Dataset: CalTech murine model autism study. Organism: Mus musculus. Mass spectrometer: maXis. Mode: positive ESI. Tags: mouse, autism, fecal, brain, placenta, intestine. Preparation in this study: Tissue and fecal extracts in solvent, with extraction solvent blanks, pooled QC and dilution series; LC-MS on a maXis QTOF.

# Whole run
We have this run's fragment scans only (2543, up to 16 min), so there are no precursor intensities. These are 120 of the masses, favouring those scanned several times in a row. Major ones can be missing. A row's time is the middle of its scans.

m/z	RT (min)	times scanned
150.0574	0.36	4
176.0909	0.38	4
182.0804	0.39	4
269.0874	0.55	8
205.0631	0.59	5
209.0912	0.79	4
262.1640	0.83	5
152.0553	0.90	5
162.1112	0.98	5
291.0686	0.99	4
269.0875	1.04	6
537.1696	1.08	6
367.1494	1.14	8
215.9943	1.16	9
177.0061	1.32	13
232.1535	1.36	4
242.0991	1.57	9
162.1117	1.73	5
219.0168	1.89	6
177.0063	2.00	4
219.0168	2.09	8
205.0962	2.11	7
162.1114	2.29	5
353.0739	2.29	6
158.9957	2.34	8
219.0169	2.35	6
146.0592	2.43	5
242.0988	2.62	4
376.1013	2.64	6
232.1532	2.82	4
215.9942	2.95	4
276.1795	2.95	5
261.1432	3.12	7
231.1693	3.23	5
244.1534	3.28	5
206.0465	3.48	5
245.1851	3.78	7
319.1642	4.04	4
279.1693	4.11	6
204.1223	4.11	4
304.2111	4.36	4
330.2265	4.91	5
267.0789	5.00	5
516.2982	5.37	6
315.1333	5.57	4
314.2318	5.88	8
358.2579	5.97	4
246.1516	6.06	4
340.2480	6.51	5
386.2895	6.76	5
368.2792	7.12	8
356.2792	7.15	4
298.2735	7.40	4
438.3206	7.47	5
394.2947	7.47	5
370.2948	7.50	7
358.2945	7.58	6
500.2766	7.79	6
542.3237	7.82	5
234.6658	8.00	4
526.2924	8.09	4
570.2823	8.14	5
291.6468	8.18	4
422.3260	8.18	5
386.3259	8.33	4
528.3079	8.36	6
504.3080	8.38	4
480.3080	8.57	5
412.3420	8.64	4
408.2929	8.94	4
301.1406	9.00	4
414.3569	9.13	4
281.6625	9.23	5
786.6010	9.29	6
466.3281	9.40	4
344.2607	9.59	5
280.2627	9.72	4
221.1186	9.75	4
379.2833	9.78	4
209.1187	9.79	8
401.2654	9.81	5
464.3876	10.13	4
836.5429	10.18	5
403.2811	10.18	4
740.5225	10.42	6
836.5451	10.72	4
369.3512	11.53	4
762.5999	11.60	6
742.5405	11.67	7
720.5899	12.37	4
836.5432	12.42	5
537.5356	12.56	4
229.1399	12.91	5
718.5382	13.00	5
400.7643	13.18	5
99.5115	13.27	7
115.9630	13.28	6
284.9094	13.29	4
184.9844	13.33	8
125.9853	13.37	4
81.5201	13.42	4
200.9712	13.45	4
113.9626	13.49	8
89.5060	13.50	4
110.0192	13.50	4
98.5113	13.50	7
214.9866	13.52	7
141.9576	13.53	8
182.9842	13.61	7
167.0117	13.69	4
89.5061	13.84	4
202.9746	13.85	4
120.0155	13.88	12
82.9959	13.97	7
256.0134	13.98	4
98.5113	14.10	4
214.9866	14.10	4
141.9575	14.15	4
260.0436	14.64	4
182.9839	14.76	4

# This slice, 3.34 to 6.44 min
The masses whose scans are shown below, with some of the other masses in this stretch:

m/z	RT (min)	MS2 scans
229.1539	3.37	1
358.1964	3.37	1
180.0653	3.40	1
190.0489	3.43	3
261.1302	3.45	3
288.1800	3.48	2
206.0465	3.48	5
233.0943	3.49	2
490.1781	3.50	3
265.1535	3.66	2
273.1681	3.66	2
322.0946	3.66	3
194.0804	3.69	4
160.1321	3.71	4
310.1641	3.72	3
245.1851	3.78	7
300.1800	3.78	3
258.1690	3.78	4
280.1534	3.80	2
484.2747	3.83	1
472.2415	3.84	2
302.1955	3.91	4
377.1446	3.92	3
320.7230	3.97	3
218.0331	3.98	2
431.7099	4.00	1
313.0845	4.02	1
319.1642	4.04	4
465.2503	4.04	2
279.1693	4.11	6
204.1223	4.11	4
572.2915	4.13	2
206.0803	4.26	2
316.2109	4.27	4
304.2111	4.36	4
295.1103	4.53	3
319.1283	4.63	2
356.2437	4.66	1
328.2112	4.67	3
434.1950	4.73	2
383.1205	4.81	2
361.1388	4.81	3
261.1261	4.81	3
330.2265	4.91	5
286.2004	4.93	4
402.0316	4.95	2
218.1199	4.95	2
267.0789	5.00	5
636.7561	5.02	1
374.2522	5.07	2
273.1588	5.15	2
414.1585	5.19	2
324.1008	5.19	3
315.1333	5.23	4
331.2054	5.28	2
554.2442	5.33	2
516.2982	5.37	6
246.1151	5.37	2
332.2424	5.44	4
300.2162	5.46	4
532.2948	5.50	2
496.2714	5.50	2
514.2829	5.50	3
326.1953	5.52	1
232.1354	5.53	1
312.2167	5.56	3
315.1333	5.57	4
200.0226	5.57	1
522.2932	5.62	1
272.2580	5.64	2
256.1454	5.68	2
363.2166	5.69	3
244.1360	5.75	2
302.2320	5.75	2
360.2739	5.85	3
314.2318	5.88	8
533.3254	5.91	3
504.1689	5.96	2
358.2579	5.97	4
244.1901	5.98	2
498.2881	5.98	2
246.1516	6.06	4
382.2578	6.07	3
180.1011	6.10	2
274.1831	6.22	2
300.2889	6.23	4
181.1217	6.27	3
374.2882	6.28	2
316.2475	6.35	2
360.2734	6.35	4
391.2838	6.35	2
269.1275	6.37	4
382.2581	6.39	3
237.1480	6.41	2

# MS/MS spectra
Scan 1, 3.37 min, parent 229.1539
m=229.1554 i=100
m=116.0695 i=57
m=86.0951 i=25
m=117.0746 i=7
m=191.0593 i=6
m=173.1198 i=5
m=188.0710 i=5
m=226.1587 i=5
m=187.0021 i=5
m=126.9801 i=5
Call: By mass alone: 116.0695 C5H10NO2+, 86.0951 C5H12N+.

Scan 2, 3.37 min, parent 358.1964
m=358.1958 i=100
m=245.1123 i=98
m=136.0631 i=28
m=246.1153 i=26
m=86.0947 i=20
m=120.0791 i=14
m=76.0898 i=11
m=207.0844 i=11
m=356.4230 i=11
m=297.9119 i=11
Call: Ion C16H28N3O6+, likely [M+H]+ of C16H27N3O6; structure open. (p = 0.77).
Annotated peaks:
- 136.0631 C7H8N2O+•
- 207.0844 C8H15O6+
- 245.1123 C10H17N2O5+
- 358.1958 C16H28N3O6+ (precursor)
Structure candidates for C16H27N3O6 [M+H]+, most likely first:
- Ile-Pro-Glu, CCC(C)C(N)C(=O)N1CCCC1C(=O)NC(CCC(=O)O)C(=O)O (19%)
- Ile-Glu-Pro, CCC(C)C(N)C(=O)NC(CCC(=O)O)C(=O)N1CCCC1C(=O)O (7%)
- Leu-Pro-Glu, CC(C)CC(N)C(=O)N1CCCC1C(=O)NC(CCC(=O)O)C(=O)O (6%)
- something else (68%)

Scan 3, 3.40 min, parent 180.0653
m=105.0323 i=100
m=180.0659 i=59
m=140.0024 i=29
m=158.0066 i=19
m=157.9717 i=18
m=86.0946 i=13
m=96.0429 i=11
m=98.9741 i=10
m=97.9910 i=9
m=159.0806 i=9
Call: Ion C9H10NO3+, likely [M+H]+ of C9H9NO3; structure open. (p = 0.70).
Annotated peaks:
- 96.0429 C5H6NO+ (loss of C4H4O2)
- 105.0323 C7H5O+ (loss of C2H5NO2)
- 180.0659 C9H10NO3+ (precursor)
Structure candidates for C9H9NO3 [M+H]+, most likely first:
- Hippuric acid, O=C(O)CNC(=O)c1ccccc1 (33%)
- O=C(O)CNC=C1C=CC=CC1=O (6%)
- 1-methoxy-1-azaspiro[3.5]nona-5,8-diene-2,7-dione, CON1C(=O)CC12C=CC(=O)C=C2 (4%)
- something else (57%)

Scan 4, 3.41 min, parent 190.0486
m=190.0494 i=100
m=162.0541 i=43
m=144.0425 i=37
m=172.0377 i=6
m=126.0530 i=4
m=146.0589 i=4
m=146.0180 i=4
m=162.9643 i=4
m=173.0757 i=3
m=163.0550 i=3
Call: Ion C10H8NO3+, likely [M+H]+ of C10H7NO3; structure open. This scan alone may not settle the call. (p = 0.91).
Annotated peaks:
- 146.0589 C9H8NO+ (loss of CO2)
- 162.0541 C9H8NO2+ (loss of CO)
- 172.0377 C10H6NO2+ (loss of H2O)
- 190.0494 C10H8NO3+ (precursor)

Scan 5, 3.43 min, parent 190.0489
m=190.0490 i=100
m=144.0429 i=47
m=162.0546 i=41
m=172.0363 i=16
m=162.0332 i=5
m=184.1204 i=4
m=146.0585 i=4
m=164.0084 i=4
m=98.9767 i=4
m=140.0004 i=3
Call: Ion C10H8NO3+, likely [M+H]+ of C10H7NO3; structure open. (p = 0.92). Class: Quinolines and derivatives. This scan alone may not settle the call.
Annotated peaks:
- 144.0429 C9H6NO+ (loss of CH2O2)
- 146.0585 C9H8NO+ (loss of CO2)
- 162.0546 C9H8NO2+ (loss of CO)
- 190.0490 C10H8NO3+ (precursor)

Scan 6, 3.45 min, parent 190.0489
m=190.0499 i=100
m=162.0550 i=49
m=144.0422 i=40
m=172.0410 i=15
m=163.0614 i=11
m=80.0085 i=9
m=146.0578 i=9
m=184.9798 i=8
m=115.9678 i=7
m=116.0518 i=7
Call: Ion C10H8NO3+, likely [M+H]+ of C10H7NO3; structure open.

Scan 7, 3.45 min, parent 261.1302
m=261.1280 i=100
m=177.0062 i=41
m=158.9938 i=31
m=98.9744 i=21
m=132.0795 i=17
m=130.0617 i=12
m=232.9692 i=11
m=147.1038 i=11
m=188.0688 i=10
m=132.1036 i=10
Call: By mass alone: 132.0795 C9H10N+.

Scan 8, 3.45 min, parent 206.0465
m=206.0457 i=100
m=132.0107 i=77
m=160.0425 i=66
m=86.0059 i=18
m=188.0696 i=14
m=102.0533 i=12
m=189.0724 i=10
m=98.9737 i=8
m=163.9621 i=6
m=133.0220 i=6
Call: Ion C7H12NO4S+, likely [M+H]+ of C7H11NO4S; structure open. (p = 0.89). Class: Carboxylic acids and derivatives.
Annotated peaks:
- 86.0059 C3H4NS+
- 98.9737 H3O4S+
- 132.0107 C4H6NO2S+ (loss of C3H6O2)
- 160.0425 C6H10NO2S+ (loss of CH2O2)
- 206.0457 C7H12NO4S+ (precursor)
Structure candidates for C7H11NO4S [M+H]+, most likely first:
- 2-ethoxycarbonyl-1,3-thiazolidine-4-carboxylic acid, CCOC(=O)C1NC(C(=O)O)CS1 (18%)
- CC(C(=O)O)C1NC(C(=O)O)CS1 (in silico) (9%)
- something else (73%)

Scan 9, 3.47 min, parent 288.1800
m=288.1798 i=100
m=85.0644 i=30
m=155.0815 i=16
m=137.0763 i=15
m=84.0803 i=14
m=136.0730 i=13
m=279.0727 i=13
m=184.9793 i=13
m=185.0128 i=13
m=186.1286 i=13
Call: Best ion formula, uncertain: C14H26NO5+. This scan alone may not settle the call.

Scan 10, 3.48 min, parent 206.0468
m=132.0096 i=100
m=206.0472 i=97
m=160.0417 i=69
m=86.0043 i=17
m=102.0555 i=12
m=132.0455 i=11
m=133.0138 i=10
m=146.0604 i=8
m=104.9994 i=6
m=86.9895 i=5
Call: Ion C7H12NO4S+, likely [M+H]+ of C7H11NO4S; structure open.

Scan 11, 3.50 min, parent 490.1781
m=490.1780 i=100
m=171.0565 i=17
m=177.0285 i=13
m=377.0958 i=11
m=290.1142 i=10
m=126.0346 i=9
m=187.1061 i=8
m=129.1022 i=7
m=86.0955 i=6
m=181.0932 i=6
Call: By mass alone: 129.1022 C6H13N2O+, 86.0955 C5H12N+.

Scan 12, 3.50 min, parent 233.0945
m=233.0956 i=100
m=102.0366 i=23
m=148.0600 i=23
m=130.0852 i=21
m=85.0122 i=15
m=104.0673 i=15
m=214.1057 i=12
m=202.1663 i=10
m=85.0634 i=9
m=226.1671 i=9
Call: Best ion formula, uncertain: C9H17N2O3S+.

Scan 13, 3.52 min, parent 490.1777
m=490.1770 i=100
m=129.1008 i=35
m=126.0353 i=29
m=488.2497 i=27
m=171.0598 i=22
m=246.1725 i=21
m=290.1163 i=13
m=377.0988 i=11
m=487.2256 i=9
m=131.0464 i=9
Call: No confident match or formula.

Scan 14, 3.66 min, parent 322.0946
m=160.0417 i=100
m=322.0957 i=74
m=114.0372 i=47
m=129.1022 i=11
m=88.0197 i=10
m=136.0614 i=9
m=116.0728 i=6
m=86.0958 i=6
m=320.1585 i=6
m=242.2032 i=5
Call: Losses from the precursor: C6H10O5 to 160.0417. By mass alone: 129.1022 C6H13N2O+, 86.0958 C5H12N+. Tentative formulas, best first: C12H20NO7S+ 0.13.

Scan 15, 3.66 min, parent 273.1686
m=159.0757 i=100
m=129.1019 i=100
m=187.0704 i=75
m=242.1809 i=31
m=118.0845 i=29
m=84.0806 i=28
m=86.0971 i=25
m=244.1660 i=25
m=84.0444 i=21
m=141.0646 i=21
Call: By mass alone: 129.1019 C6H13N2O+, 84.0806 C5H10N+, 84.0444 C4H6NO+.

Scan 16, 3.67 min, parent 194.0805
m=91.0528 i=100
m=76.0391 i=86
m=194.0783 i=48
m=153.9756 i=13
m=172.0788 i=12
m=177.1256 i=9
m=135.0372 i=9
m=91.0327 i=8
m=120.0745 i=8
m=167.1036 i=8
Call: [M+H]+ of C10H11NO3; a weak lead is Phenylacetylglycine, O=C(O)CNC(=O)Cc1ccccc1 or something close to it. This scan alone may not settle the call. (p = 0.56).
Annotated peaks:
- 76.0391 C2H6NO2+
- 91.0528 C7H7+
- 194.0783 C10H12NO3+ (precursor)
Structure candidates for C10H11NO3 [M+H]+, most likely first:
- Phenylacetylglycine, O=C(O)CNC(=O)Cc1ccccc1 (38%)
- something else (62%)

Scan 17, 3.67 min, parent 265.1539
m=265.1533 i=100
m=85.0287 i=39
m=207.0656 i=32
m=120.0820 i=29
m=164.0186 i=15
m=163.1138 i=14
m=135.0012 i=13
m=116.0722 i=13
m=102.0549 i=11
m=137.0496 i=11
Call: Best ion formula, uncertain: C14H21N2O3+.

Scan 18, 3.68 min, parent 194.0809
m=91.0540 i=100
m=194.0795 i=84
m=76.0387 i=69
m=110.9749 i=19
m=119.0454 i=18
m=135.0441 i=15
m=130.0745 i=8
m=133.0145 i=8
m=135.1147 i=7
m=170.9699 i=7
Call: [M+H]+ of C10H11NO3, probably Phenylacetylglycine, O=C(O)CNC(=O)Cc1ccccc1. (p = 0.88). Class: Carboxylic acids and derivatives.
Annotated peaks:
- 76.0387 C2H6NO2+
- 91.0540 C7H7+ benzyl/tropylium
- 135.0441 C8H7O2+ (loss of C2H5NO)
- 194.0795 C10H12NO3+ (precursor)
Structure candidates for C10H11NO3 [M+H]+, most likely first:
- Phenylacetylglycine, O=C(O)CNC(=O)Cc1ccccc1 (88%)
- something else (12%)

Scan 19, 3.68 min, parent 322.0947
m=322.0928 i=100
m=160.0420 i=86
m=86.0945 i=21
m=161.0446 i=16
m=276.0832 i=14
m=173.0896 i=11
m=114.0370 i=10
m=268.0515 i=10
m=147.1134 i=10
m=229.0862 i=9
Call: Losses from the precursor: C6H10O5 to 160.0420.

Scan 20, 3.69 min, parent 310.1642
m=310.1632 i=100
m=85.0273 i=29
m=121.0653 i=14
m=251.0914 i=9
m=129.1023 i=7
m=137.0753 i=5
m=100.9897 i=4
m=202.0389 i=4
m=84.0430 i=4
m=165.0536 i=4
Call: Best ion formula, uncertain: C16H24NO5+.

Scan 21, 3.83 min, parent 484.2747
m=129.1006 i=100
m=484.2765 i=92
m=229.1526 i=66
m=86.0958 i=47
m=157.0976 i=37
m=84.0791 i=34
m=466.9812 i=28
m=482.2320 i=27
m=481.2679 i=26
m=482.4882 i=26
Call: By mass alone: 86.0958 C5H12N+.

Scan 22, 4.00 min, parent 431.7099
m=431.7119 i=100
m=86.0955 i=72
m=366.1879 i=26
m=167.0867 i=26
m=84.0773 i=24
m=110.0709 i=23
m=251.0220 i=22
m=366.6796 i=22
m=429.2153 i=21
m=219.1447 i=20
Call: By mass alone: 86.0955 C5H12N+.

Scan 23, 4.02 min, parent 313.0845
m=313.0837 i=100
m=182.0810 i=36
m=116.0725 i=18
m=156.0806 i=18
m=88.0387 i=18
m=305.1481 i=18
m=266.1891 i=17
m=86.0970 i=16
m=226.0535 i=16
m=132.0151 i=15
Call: By mass alone: 156.0806 C11H10N+, 88.0387 C3H6NO2+, 86.0970 C5H12N+.

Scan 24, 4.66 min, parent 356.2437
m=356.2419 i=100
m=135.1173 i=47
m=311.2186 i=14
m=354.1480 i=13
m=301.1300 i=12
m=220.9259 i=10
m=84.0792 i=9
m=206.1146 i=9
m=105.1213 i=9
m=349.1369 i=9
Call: Best ion formula, uncertain: C19H34NO5+. This scan alone may not settle the call.

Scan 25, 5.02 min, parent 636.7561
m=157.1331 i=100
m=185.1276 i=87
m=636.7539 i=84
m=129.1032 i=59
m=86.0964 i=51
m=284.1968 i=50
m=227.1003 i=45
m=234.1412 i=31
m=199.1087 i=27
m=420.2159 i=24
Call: By mass alone: 157.1331 C8H17N2O+, 86.0964 C5H12N+.

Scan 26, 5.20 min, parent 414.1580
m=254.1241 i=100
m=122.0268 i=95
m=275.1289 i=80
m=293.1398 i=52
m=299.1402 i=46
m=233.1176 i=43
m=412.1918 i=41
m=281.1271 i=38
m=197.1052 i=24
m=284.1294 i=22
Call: No annotation.

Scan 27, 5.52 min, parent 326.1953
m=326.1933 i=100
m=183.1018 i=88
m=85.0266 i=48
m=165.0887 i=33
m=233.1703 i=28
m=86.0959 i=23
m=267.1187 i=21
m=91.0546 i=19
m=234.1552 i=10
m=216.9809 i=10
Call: Best ion formula, uncertain: C17H28NO5+.

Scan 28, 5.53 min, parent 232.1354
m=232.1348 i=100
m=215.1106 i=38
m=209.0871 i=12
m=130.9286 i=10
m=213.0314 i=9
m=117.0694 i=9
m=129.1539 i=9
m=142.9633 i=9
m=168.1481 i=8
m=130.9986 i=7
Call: By mass alone: 168.1481 C9H18N3+.

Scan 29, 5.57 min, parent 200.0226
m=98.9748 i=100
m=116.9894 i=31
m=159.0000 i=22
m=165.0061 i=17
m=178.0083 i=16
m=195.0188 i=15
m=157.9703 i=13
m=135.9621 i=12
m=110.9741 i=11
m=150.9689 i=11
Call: Reads as calcium adduct ion (CaC6H10NO4+). This scan alone may not settle the call. (p = 0.95)

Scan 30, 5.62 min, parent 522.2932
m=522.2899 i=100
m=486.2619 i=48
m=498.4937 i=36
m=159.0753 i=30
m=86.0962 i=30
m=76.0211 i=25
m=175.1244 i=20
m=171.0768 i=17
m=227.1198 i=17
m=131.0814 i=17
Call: By mass alone: 159.0753 C6H11N2O3+, 86.0962 C5H12N+.

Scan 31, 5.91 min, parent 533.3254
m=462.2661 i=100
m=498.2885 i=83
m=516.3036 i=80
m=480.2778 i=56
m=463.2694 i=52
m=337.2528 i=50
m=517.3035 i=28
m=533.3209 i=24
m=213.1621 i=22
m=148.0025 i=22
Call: Likely Taurocholic acid, CC(CCC(=O)NCCS(=O)(=O)O)C1CCC2C3C(O)CC4CC(O)CCC4(C)C3CC(O)C12C or a close isomer (C26H45NO7S, [M+NH4]+). (p = 0.80). Class: Steroids and steroid derivatives.
Annotated peaks:
- 213.1621 C16H21+
- 462.2661 C26H40NO4S+
- 463.2694 C23H43O7S+ (loss of C3H6N2)
- 480.2778 C26H42NO5S+ (loss of 2 H2O + NH3)
- 498.2885 C26H44NO6S+ (loss of H2O + NH3)
- 517.3035 C26H47NO7S+•
- 533.3209 C26H49N2O7S+ (precursor)
Structure candidates for C26H45NO7S [M+NH4]+, most likely first:
- Taurocholic acid, CC(CCC(=O)NCCS(=O)(=O)O)C1CCC2C3C(O)CC4CC(O)CCC4(C)C3CC(O)C12C (29%)
- CC(CCC(=O)NCCS(=O)(=O)O)C1CCC2C3(O)CCC4CC(O)CCC4(C)C3CC(O)C12C (9%)
- CC(CCC(=O)NCCS(=O)(=O)O)C1CCC2C3C(O)CC4CC(O)CCC4(C)C3(O)CCC12C (5%)
- CC1CC(O)CC2CC(O)C3C(CC(O)C4(C)C(C(C)CCC(=O)NCCS(=O)(=O)O)CCC34)C12 (5%)
- CC(CCC(=O)NCCS(=O)(=O)O)C1C(O)CC2C3C(O)CC4CC(O)CCC4(C)C3CCC21C (4%)
- something else (48%)

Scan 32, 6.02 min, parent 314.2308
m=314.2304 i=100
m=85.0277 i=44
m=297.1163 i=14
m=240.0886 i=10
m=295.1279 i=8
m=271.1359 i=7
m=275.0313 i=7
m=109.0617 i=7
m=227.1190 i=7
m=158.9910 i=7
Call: Composition C17H32NO4+; not identified further. This scan alone may not settle the call.

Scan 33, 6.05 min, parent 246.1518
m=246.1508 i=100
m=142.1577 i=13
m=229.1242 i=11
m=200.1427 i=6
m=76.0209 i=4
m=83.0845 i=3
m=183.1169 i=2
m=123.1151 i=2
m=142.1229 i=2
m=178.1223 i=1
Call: Composition C12H24NO2S+; not identified further. (p = 0.96).
Annotated peaks:
- 76.0209 C2H6NS+
- 83.0845 C6H11+
- 142.1229 C8H16NO+
- 142.1577 C9H20N+
- 178.1223 C11H16NO+
- 229.1242 C12H21O2S+ (loss of NH3)
- 246.1508 C12H24NO2S+ (precursor)

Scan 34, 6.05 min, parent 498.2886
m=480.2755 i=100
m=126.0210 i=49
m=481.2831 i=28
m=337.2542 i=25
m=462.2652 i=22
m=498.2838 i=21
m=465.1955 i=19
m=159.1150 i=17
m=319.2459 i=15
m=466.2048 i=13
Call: Comes out with scan 31, and together they fit one molecule, C26H45NO7S, as [M+NH4]+ there and [M+H-H2O]+ here. So this ion is probably C26H44NO6S+.
Annotated peaks:
- 126.0210 C2H8NO3S+
- 319.2459 C17H35O5+
- 337.2542 C21H37OS+
- 462.2652 C26H40NO4S+ (loss of 2 H2O)
- 480.2755 C26H42NO5S+ (loss of H2O)
- 481.2831 C26H43NO5S+•
- 498.2838 C26H44NO6S+ (precursor)

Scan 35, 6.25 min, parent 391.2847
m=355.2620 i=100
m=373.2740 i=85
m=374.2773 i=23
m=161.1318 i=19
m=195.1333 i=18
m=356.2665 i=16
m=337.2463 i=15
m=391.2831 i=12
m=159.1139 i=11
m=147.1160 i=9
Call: Composition C24H39O4+; not identified further. (p = 1.00). Class: Steroids and steroid derivatives.
Annotated peaks:
- 147.1160 C11H15+
- 161.1318 C12H17+
- 355.2620 C24H35O2+ (loss of 2 H2O)
- 373.2740 C24H37O3+ (loss of H2O)
- 391.2831 C24H39O4+ (precursor)
Structure candidates, most likely first:
- 7alpha-hydroxy-3-oxo-5beta-cholan-24-oate, CC(CCC(=O)O)C1CCC2C3C(O)CC4CC(=O)CCC4(C)C3CCC12C as [M+H]+ (7%)
- 3a,7k-chenodeoxy-cholic-acid, CC(CCC(=O)O)C1CCC2C3C(=O)CC4CC(O)CCC4(C)C3CCC12C as [M+H]+ (5%)
- 3beta-Hydroxy-11-oxo-5beta-cholan-24-oic Acid, CC(CCC(=O)O)C1CCC2C3CCC4CC(O)CCC4(C)C3C(=O)CC12C as [M+H]+ (3%)
- Muricholic acid, CC(CCC(=O)O)C1CCC2C3C(O)C(O)C4CC(O)CCC4(C)C3CCC12C as [M+H-H2O]+ (3%)
- something else (82%)

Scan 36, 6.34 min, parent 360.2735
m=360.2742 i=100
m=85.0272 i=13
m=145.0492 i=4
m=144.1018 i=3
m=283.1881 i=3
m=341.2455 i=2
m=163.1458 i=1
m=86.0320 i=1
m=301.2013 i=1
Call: Fragments are those of a acylcarnitine. Mass fits CAR 12:0;O, C19H37NO5, as [M+H]+.
Annotated peaks:
- 85.0272 C4H5O2+
- 144.1018 C7H14NO2+
- 145.0492 C6H9O4+
- 283.1881 C16H27O4+
- 360.2742 C19H38NO5+ (precursor)

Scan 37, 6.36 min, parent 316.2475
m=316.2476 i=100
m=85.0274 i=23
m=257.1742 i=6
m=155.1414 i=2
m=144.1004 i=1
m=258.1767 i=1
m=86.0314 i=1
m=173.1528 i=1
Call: acylcarnitine; CAR 10:0; C17H33NO4; [M+H]+.
Annotated peaks:
- 85.0274 C4H5O2+
- 144.1004 C7H14NO2+
- 155.1414 C10H19O+
- 257.1742 C14H25O4+ (loss of C3H9N)
- 316.2476 C17H34NO4+ (precursor)

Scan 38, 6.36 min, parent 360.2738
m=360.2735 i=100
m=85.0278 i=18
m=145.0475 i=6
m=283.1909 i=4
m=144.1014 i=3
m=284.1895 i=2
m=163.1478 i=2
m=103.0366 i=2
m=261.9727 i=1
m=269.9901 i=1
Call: [M+H]+ of CAR 12:0;O, C19H37NO5 (rule-based lipid annotation). Only the carbons, unsaturation and extra oxygens of the chain are known.
Annotated peaks:
- 85.0278 C4H5O2+
- 144.1014 C7H14NO2+
- 163.1478 C12H19+
- 360.2735 C19H38NO5+ (precursor)

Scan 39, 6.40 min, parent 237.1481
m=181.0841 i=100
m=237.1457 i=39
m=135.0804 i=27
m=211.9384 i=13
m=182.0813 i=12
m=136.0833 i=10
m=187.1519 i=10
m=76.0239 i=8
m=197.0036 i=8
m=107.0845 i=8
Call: Composition C14H21O3+; not identified further. (p = 0.95).
Annotated peaks:
- 107.0845 C8H11+
- 135.0804 C9H11O+
- 181.0841 C10H13O3+ (loss of C4H8)
- 237.1457 C14H21O3+ (precursor)

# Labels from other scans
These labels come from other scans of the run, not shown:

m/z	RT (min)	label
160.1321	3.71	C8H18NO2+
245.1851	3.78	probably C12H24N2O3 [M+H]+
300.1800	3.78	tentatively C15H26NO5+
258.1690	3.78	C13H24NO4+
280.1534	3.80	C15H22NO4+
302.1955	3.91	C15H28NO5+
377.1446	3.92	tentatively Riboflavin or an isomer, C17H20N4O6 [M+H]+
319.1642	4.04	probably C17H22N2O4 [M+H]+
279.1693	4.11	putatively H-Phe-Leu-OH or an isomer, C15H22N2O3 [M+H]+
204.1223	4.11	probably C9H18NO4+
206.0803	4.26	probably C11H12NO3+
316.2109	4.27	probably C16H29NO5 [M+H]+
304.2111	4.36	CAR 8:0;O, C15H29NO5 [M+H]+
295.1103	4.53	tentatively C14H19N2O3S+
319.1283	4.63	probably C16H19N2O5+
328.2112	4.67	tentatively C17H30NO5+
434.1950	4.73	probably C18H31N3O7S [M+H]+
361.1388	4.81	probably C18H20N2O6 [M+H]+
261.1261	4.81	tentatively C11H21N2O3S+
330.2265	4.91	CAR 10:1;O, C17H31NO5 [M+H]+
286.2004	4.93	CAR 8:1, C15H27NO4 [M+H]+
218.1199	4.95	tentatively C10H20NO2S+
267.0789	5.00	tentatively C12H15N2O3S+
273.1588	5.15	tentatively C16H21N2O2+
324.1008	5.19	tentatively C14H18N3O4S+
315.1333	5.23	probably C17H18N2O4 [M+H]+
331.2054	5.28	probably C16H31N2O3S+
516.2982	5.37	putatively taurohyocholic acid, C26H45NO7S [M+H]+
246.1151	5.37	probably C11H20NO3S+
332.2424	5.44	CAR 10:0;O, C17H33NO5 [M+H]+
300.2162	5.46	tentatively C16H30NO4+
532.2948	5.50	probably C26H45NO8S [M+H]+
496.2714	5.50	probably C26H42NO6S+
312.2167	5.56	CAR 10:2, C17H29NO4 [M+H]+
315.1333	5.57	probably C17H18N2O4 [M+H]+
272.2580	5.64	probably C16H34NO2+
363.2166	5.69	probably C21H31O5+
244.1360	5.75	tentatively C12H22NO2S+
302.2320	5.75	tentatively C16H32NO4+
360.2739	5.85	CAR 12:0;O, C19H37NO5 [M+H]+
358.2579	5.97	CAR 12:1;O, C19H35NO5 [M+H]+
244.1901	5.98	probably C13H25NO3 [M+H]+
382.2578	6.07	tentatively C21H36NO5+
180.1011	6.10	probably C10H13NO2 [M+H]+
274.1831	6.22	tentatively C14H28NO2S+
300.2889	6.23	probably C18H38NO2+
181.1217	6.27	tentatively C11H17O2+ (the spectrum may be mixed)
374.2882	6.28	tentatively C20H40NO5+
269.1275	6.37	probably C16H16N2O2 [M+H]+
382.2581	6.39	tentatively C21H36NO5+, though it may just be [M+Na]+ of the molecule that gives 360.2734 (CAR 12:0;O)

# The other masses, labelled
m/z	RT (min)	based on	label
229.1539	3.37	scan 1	not assigned
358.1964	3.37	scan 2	probably C16H27N3O6 [M+H]+
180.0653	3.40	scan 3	probably C9H9NO3 [M+H]+
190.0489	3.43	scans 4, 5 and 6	probably C10H7NO3 [M+H]+
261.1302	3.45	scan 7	not assigned
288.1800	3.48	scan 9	tentatively C14H26NO5+
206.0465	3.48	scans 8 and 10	probably C7H11NO4S [M+H]+
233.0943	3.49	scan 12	tentatively C9H17N2O3S+
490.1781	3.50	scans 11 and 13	not assigned
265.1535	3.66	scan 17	tentatively C14H21N2O3+
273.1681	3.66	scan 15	not assigned
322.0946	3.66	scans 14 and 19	not assigned
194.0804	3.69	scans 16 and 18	likely Phenylacetylglycine, C10H11NO3 [M+H]+
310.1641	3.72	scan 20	tentatively C16H24NO5+
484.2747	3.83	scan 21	not assigned
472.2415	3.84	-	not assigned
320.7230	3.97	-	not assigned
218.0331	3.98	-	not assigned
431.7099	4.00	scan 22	not assigned
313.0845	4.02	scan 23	not assigned
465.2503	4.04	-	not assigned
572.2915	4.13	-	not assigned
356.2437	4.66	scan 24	tentatively C19H34NO5+
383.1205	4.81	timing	probably [M+Na]+ of the molecule that gives 361.1388 (C18H20N2O6)
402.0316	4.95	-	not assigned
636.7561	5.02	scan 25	not assigned
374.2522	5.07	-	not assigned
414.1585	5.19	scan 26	not assigned
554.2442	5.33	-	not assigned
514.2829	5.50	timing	probably [M+H-H2O]+ of the molecule that gives 532.2948 (C26H45NO8S)
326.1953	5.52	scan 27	tentatively C17H28NO5+
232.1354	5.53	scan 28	not assigned
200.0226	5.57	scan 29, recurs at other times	probably a calcium adduct ion (perhaps background, or a peak's tail)
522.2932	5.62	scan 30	not assigned
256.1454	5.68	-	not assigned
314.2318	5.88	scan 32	probably C17H32NO4+
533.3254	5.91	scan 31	likely Taurocholic acid or an isomer, C26H45NO7S [M+NH4]+
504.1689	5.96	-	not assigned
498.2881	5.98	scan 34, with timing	probably [M+H-H2O]+ of the molecule that gives 533.3254 (likely Taurocholic acid or an isomer)
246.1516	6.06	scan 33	C12H24NO2S+
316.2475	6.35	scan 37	CAR 10:0, C17H33NO4 [M+H]+
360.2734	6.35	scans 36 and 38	CAR 12:0;O, C19H37NO5 [M+H]+
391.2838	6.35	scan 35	C24H39O4+
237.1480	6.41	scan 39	C14H21O3+

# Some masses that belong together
- At 4.81 min, 2 masses probably come from one molecule, C18H20N2O6: 361.1388 [M+H]+ and 383.1205 [M+Na]+.
- At 5.50 min, 2 masses probably come from one molecule, C26H45NO8S: 532.2948 [M+H]+ and 514.2829 [M+H-H2O]+.
- At 5.91 min, 2 masses probably come from one molecule, likely Taurocholic acid or an isomer (C26H45NO7S): 533.3254 [M+NH4]+ and 498.2881 [M+H-H2O]+.